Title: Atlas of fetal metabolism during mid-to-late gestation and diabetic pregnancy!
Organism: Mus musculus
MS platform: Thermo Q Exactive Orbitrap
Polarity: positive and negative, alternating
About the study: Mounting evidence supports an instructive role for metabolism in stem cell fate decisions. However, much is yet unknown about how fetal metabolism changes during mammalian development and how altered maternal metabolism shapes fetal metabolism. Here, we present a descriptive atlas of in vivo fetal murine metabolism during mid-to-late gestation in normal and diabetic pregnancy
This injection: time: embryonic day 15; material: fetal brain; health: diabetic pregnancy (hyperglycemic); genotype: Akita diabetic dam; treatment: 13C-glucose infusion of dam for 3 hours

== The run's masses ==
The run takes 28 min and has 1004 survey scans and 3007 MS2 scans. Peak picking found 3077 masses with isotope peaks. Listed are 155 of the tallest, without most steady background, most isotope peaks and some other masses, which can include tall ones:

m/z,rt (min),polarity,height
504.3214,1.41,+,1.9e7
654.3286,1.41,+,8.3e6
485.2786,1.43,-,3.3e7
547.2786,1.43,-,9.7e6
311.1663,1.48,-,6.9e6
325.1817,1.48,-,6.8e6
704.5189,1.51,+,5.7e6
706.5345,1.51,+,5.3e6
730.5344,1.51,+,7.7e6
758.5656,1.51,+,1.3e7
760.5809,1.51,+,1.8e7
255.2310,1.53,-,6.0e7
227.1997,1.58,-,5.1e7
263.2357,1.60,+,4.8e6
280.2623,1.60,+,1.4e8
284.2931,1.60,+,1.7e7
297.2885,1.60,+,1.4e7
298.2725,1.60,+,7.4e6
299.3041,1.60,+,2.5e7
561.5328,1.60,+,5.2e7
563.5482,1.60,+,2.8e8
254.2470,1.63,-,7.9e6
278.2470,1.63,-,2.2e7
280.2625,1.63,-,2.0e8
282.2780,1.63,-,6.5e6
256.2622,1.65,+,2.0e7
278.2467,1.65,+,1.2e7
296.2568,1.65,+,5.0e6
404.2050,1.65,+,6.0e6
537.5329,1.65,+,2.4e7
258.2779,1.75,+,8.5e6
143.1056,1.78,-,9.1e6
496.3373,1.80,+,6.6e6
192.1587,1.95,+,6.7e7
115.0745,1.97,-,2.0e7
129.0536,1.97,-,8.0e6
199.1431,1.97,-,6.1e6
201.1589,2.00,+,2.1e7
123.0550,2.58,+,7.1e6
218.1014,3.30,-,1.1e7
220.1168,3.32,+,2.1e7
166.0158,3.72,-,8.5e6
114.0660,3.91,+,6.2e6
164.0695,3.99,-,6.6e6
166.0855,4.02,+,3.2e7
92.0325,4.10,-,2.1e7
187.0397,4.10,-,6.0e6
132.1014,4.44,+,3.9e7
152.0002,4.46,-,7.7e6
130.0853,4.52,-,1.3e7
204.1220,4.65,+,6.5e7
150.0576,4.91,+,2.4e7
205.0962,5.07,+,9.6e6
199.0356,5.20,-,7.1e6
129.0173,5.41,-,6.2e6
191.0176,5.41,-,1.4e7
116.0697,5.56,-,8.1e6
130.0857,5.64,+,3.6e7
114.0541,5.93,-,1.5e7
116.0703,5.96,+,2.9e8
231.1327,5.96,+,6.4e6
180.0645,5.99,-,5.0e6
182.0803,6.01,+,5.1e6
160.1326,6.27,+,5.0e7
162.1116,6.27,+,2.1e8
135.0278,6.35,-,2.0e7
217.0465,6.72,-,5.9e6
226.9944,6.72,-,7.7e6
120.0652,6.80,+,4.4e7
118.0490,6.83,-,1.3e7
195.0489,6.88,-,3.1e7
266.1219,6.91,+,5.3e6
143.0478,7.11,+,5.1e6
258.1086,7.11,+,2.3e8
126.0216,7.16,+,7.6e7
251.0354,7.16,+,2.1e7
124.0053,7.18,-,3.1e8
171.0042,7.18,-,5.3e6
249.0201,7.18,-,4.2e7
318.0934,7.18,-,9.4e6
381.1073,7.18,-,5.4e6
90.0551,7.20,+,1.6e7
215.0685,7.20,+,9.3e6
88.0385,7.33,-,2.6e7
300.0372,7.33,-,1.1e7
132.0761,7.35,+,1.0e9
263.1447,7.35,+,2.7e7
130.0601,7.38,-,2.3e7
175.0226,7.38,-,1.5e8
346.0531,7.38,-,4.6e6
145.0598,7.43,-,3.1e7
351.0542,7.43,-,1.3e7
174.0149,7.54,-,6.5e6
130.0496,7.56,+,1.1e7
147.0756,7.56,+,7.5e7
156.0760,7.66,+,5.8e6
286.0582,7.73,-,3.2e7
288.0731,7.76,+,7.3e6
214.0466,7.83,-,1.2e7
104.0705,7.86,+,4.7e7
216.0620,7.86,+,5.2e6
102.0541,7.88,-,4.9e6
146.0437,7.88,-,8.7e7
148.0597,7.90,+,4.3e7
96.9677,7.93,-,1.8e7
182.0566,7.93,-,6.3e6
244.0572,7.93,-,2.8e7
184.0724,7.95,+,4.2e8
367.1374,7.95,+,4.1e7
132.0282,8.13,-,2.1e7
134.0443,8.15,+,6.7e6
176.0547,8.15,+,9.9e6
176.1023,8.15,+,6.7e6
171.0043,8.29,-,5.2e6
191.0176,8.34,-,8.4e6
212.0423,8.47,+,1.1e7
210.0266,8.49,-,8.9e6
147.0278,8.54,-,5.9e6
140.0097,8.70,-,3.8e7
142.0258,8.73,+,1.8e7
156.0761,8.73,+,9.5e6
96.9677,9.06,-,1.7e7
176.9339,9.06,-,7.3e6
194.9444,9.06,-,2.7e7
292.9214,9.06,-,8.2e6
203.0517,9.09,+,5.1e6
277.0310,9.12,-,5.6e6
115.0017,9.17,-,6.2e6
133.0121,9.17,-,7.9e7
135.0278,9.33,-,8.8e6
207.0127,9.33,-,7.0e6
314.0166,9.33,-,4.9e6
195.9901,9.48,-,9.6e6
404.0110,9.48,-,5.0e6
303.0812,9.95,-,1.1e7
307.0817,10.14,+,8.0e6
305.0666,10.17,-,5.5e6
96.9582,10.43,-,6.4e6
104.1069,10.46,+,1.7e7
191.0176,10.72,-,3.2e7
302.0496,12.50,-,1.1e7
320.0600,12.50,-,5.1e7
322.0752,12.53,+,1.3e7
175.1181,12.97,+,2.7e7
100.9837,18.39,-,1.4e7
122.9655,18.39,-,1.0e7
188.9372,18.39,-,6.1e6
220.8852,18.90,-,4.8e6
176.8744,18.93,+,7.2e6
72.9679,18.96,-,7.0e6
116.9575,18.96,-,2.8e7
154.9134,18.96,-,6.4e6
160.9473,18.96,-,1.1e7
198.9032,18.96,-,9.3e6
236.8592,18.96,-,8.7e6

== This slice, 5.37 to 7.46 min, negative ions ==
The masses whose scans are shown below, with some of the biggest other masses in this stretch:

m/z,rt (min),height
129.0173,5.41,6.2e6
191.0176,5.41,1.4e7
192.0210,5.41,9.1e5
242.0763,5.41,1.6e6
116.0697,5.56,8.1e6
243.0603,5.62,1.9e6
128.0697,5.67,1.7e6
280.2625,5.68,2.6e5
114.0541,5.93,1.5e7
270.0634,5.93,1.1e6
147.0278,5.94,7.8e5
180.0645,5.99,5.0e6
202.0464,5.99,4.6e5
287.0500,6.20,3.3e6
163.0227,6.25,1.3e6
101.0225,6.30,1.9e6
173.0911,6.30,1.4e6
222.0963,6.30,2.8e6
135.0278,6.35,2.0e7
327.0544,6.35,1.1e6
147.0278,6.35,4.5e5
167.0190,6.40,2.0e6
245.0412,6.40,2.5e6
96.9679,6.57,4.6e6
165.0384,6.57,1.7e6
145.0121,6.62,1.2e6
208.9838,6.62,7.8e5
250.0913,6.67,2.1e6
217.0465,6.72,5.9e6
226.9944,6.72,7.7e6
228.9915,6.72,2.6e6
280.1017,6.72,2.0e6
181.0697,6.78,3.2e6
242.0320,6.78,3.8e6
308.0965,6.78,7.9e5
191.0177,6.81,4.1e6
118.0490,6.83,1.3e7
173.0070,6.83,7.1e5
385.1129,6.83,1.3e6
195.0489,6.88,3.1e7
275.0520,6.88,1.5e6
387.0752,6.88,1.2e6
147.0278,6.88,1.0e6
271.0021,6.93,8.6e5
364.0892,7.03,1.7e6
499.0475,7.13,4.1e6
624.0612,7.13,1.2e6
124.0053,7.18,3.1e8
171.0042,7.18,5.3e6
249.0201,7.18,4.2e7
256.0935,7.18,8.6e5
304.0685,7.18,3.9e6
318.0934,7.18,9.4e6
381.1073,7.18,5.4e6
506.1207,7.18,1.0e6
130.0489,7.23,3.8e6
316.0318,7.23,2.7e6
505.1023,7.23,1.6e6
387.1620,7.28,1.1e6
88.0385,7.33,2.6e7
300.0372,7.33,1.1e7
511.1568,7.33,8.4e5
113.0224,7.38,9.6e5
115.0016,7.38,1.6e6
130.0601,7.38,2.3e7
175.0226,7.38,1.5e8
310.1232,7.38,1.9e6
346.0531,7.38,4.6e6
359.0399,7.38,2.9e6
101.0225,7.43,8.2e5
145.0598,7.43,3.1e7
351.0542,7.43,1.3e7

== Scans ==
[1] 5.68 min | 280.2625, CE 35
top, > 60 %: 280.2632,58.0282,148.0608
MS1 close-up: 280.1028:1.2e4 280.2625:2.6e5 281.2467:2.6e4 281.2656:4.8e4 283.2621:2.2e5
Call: Tentative composition C18H34NO-. This scan alone may not settle the call. Much of the strong signal is not assigned to this ion.

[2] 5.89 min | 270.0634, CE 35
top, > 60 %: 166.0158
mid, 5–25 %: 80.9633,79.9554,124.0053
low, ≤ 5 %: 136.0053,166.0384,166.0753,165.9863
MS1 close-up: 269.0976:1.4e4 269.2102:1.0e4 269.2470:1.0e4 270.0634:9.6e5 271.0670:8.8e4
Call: C8H16NO7S-; most likely C8H17NO7S as [M-H]-. No structure assigned.

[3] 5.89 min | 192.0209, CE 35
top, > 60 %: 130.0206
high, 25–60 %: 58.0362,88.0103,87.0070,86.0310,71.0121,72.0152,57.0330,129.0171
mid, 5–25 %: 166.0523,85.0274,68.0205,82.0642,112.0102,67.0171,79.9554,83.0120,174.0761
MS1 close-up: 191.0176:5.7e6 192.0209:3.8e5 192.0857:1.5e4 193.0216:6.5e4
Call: Tentative composition C6H7O7-. What was isolated is the M+1 isotope of that ion.

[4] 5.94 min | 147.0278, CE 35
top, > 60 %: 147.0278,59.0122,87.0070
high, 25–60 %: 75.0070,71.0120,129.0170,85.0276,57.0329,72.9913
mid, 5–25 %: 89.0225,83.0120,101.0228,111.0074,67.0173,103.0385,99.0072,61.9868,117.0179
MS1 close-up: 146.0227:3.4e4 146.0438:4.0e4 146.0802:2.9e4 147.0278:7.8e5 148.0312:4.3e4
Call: Losses from the precursor: H2O to 129.0170, CH2O2 to 101.0228, C2H4O2 to 87.0070, CH2O2 + H2O to 83.0120. No formula scored well. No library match.

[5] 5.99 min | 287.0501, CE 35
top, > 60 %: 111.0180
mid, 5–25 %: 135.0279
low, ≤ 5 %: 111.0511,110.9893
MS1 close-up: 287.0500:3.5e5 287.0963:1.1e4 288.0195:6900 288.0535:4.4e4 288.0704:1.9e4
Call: Tentative composition C10H11N2O8-. (p = 0.85).
Ranked candidates for C10H12N2O8 [M-H]-: Orotidine, O=C(O)c1cc(=O)[nH]c(=O)n1C1OC(CO)C(O)C1O 42%; something else 58%

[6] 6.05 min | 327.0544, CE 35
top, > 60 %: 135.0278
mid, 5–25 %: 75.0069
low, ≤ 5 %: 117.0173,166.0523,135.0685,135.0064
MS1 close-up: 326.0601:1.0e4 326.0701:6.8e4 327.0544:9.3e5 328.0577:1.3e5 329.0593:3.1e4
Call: Candidate ion formulas, none certain: C15H11N4O3S- 0.62. The first would be C15H12N4O3S as [M-H]-. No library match.

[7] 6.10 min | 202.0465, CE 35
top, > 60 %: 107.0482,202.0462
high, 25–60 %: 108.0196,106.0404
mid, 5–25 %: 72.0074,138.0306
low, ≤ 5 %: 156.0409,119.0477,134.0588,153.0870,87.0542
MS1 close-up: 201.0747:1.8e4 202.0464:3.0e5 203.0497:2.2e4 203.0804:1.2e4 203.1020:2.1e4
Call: Losses from the precursor: CH2O2 + H2O to 138.0306. Candidate ion formulas, none certain: C6H8N3O5- 0.78. The first would be C6H9N3O5 as [M-H]-. Assuming C6H8N3O5-: fragments: 156.0409 C5H6N3O3-, 138.0306 C5H4N3O2-, 108.0196 C4H2N3O-, 106.0404 C5H4N3-. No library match.

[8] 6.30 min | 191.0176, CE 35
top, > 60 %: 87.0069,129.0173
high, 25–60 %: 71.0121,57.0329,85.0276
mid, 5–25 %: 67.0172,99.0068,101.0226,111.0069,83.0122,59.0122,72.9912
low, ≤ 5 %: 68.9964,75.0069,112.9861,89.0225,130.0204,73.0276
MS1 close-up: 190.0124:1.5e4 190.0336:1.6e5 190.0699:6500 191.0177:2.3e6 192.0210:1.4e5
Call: The ion is C6H7O7-. Much of the strong signal is not assigned to this ion.

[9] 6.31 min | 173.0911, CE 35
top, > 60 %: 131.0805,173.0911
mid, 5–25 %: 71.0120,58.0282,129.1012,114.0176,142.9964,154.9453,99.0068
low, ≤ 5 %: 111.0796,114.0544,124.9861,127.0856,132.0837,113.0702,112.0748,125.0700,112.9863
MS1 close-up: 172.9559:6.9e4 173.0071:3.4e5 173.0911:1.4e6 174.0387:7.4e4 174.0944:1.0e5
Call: Losses from the precursor: C2H2O to 131.0805, CO2 to 129.1012, C3H9N to 114.0176. No formula scored well. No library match.

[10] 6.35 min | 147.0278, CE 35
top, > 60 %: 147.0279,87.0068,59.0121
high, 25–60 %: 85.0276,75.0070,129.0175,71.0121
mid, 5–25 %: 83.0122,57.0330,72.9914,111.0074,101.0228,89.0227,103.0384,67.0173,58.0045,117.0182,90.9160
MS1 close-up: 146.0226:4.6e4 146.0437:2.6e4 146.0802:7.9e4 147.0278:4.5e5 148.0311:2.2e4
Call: Losses from the precursor: H2O to 129.0175, 2 H2O to 111.0074, C2H4O2 to 87.0068, CH2O2 + H2O to 83.0122. No formula scored well. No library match.

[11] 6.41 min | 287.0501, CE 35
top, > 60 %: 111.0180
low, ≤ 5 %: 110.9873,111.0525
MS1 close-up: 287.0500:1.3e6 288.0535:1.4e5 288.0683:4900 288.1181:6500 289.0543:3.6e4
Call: Tentative composition C10H11N2O8-. (p = 0.76).
Ranked candidates for C10H12N2O8 [M-H]-: Orotidine, O=C(O)c1cc(=O)[nH]c(=O)n1C1OC(CO)C(O)C1O 16%; something else 84%

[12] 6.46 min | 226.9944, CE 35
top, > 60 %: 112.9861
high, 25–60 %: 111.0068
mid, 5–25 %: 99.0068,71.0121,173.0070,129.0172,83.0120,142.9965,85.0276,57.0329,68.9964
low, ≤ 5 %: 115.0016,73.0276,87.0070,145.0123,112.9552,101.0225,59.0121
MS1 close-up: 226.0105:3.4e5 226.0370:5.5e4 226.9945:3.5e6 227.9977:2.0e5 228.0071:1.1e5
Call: Tentative composition C6H8ClO7-. This ion alone may not settle the call. Much of the strong signal is not assigned to this ion.

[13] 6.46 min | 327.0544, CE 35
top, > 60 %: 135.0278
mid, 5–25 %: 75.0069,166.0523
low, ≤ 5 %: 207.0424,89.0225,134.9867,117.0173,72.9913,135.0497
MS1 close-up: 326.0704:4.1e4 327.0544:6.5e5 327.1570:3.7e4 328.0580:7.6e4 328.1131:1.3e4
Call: Candidate ion formulas, none certain: C15H11N4O3S- 0.31. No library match.

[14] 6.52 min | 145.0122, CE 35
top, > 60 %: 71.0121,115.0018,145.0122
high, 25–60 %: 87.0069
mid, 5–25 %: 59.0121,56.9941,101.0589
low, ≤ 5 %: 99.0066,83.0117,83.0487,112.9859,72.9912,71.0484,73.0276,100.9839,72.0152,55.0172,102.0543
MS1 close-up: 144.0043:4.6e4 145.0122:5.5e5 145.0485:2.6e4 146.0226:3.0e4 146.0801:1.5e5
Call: Losses from the precursor: CH2O to 115.0018, C2H2O3 to 71.0121, C3H2O3 to 59.0121. No formula scored well. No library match.

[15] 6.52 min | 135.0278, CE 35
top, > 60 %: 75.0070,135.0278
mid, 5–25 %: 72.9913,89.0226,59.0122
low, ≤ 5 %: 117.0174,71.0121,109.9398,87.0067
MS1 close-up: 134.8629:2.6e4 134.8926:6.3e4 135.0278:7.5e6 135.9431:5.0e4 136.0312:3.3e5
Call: Losses from the precursor: CH2O2 to 89.0226, C2H4O2 to 75.0070. No formula scored well. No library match.

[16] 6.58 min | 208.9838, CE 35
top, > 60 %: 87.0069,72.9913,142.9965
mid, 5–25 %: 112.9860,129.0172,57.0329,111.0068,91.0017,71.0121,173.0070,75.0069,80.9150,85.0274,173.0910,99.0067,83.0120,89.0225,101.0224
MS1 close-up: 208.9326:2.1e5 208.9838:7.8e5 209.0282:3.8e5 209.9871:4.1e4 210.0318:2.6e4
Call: Tentative composition C6H6ClO6-. Much of the strong signal is not assigned to this ion.

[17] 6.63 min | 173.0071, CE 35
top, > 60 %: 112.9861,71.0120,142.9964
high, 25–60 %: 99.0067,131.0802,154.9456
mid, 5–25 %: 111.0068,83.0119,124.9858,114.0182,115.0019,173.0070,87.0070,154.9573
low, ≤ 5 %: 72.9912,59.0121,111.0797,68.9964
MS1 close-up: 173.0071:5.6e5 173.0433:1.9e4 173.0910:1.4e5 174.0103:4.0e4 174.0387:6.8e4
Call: Likely inorganic or metal-containing ion. This scan alone may not settle the call. (p = 0.78)

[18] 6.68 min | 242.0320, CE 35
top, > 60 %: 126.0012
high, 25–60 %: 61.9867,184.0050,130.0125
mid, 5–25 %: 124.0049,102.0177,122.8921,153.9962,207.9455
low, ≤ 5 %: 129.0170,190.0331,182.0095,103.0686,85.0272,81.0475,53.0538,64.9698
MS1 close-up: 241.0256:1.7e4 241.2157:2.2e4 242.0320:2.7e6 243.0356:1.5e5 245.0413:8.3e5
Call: Tentative composition C6H12NO7S-. This scan alone may not settle the call. (p = 0.72).
Fragment ions: 126.0012 C5H4NOS-

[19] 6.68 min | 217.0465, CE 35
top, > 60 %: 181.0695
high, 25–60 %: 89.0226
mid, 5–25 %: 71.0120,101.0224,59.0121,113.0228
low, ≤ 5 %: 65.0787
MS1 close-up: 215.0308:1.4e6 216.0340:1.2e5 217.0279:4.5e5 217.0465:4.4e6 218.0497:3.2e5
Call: Tentative composition C6H14ClO6-. This scan alone may not settle the call. Much of the strong signal is not assigned to this ion.

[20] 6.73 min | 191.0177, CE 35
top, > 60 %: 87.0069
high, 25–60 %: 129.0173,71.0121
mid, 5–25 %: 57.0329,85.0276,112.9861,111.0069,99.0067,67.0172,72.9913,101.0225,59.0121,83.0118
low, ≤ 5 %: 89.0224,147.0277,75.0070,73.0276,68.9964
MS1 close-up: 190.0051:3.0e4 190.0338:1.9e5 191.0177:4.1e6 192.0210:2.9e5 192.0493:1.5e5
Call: The ion is C6H7O7-. Much of the strong signal is not assigned to this ion.

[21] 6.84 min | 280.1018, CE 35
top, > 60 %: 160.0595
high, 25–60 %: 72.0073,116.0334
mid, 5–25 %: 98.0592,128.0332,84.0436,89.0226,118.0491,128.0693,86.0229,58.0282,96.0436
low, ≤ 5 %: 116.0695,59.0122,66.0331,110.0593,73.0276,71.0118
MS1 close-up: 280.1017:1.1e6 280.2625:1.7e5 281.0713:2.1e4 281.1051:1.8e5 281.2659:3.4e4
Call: C10H18NO8-; most likely C10H19NO8 as [M-H]-. No structure assigned.

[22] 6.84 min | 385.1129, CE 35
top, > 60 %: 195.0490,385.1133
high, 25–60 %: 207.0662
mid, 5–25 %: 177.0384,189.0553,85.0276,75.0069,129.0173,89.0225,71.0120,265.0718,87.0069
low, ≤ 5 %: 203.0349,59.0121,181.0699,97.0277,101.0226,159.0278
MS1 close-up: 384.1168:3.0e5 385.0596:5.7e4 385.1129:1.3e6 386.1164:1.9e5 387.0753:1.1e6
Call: Candidate ion formulas, none certain: C18H17N4O6- 0.50. The first would be C18H18N4O6 as [M-H]-. Assuming C18H17N4O6-: assigned ions: 207.0662 C11H11O4-, 203.0349 C11H7O4-, 189.0553 C11H9O3-. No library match.

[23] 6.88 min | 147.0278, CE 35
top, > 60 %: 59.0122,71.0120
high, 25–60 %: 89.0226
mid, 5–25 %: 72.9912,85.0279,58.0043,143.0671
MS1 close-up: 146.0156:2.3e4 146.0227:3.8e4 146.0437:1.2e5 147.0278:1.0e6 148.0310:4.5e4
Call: Tentative composition C5H7O5-. Much of the strong signal is not assigned to this ion.

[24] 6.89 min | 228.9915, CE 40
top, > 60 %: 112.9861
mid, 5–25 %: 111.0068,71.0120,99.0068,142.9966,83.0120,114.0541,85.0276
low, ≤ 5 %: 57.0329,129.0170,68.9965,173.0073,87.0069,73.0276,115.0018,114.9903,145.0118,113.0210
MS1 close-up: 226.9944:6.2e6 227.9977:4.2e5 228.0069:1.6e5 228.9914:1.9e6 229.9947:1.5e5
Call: Probably not a sample metabolite as such: magnesium adduct ion, MgC9H5N2O2S-. (p = 0.52)

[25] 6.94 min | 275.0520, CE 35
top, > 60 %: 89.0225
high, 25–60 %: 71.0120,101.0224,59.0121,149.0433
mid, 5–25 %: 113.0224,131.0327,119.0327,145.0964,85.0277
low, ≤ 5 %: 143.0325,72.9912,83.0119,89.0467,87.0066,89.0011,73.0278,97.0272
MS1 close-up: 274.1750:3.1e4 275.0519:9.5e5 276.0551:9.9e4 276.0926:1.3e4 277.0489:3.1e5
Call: Tentative composition C8H16ClO8-. Much of the strong signal is not assigned to this ion.

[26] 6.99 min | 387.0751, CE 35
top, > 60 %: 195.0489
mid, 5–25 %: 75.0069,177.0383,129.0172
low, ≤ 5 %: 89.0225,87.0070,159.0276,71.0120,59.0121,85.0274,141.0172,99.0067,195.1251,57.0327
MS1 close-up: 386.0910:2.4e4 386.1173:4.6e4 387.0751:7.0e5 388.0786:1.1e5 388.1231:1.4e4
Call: Candidate ion formulas, none certain: C17H15N4O5S- 0.58. The first would be C17H16N4O5S as [M-H]-. Assuming C17H15N4O5S-: peaks explained: 195.0489 C10H11O2S-, 177.0383 C10H9OS-. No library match.

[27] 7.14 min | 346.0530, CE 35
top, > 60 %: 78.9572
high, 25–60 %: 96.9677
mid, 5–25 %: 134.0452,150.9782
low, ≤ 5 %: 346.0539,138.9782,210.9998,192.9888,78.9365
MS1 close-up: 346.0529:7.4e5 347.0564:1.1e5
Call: Tentative composition C10H13N5O7P-. This scan alone may not settle the call. Much of the strong signal is not assigned to this ion.

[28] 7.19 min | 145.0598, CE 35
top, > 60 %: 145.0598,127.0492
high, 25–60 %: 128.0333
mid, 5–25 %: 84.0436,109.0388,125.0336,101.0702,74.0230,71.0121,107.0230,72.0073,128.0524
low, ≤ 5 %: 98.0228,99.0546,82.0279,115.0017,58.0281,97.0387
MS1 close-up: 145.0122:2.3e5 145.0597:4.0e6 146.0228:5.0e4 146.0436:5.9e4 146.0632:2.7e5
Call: Losses from the precursor: NH3 to 128.0333, H2O to 127.0492, 2 H2O to 109.0388, CO2 to 101.0702. No formula scored well. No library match.

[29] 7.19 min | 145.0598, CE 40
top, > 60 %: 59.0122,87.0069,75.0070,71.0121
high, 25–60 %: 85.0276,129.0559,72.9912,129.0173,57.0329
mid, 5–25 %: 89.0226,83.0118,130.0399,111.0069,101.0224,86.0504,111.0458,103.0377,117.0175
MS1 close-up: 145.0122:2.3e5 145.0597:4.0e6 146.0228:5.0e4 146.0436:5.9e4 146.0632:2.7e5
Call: No formula scored well. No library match.

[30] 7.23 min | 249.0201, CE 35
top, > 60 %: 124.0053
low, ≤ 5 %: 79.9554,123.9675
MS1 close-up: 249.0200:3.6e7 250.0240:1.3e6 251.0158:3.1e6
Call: Tentative composition C4H13N2O6S2-. Much of the strong signal is not assigned to this ion.

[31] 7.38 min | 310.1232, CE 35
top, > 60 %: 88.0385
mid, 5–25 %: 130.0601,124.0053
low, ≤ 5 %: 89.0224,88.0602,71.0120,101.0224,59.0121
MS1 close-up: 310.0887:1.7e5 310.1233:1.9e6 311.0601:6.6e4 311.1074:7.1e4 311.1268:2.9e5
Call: Losses from the precursor: C6H12O6 to 130.0601. No formula scored well. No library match.

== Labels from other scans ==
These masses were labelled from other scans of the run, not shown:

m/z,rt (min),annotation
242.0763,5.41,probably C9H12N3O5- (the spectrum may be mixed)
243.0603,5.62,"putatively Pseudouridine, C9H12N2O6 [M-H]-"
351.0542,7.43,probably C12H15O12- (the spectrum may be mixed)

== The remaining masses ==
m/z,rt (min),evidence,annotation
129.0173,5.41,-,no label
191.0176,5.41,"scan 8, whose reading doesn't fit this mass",no label
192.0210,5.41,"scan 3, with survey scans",probably an isotope peak of 191.0176
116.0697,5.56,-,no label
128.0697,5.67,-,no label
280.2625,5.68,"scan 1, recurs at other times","tentatively C18H34NO- (the spectrum may be mixed) (perhaps background, or a peak's tail)"
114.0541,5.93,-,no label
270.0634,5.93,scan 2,probably C8H17NO7S [M-H]-
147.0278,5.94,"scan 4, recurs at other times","no label (perhaps background, or a peak's tail)"
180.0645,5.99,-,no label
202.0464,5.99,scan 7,no label
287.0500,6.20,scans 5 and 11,tentatively C10H11N2O8-
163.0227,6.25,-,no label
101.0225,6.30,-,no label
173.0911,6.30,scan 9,no label
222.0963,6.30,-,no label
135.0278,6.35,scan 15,no label
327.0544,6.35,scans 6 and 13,no label
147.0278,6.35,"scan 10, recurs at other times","no label (perhaps background, or a peak's tail)"
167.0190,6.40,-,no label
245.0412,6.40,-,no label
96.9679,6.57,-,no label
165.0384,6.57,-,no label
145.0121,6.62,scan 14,no label
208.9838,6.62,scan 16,tentatively C6H6ClO6- (the spectrum may be mixed)
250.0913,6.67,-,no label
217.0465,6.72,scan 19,tentatively C6H14ClO6- (the spectrum may be mixed)
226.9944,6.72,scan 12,tentatively C6H8ClO7- (the spectrum may be mixed)
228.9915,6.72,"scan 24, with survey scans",probably an isotope peak of 226.9944
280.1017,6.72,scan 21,probably C10H19NO8 [M-H]-
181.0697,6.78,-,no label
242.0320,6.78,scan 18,tentatively C6H12NO7S-
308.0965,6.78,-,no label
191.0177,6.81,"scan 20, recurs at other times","probably C6H7O7- (the spectrum may be mixed) (perhaps background, or a peak's tail)"
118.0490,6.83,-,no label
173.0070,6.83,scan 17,probably an inorganic or metal-containing ion
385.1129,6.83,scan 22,no label
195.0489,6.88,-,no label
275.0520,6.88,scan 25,tentatively C8H16ClO8- (the spectrum may be mixed)
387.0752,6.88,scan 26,no label
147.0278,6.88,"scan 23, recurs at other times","tentatively C5H7O5- (the spectrum may be mixed) (perhaps background, or a peak's tail)"
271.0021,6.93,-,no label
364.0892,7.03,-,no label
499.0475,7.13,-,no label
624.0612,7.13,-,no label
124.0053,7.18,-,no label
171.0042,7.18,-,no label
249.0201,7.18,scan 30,tentatively C4H13N2O6S2- (the spectrum may be mixed)
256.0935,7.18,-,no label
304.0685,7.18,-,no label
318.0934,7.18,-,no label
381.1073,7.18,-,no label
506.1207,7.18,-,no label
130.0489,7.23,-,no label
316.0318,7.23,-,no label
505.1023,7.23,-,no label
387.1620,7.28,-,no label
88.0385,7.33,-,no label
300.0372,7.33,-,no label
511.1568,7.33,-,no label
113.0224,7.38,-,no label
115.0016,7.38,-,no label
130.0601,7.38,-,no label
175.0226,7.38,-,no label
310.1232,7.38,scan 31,no label
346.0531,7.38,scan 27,tentatively C10H13N5O7P- (the spectrum may be mixed)
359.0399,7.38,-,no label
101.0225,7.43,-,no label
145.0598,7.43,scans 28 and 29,no label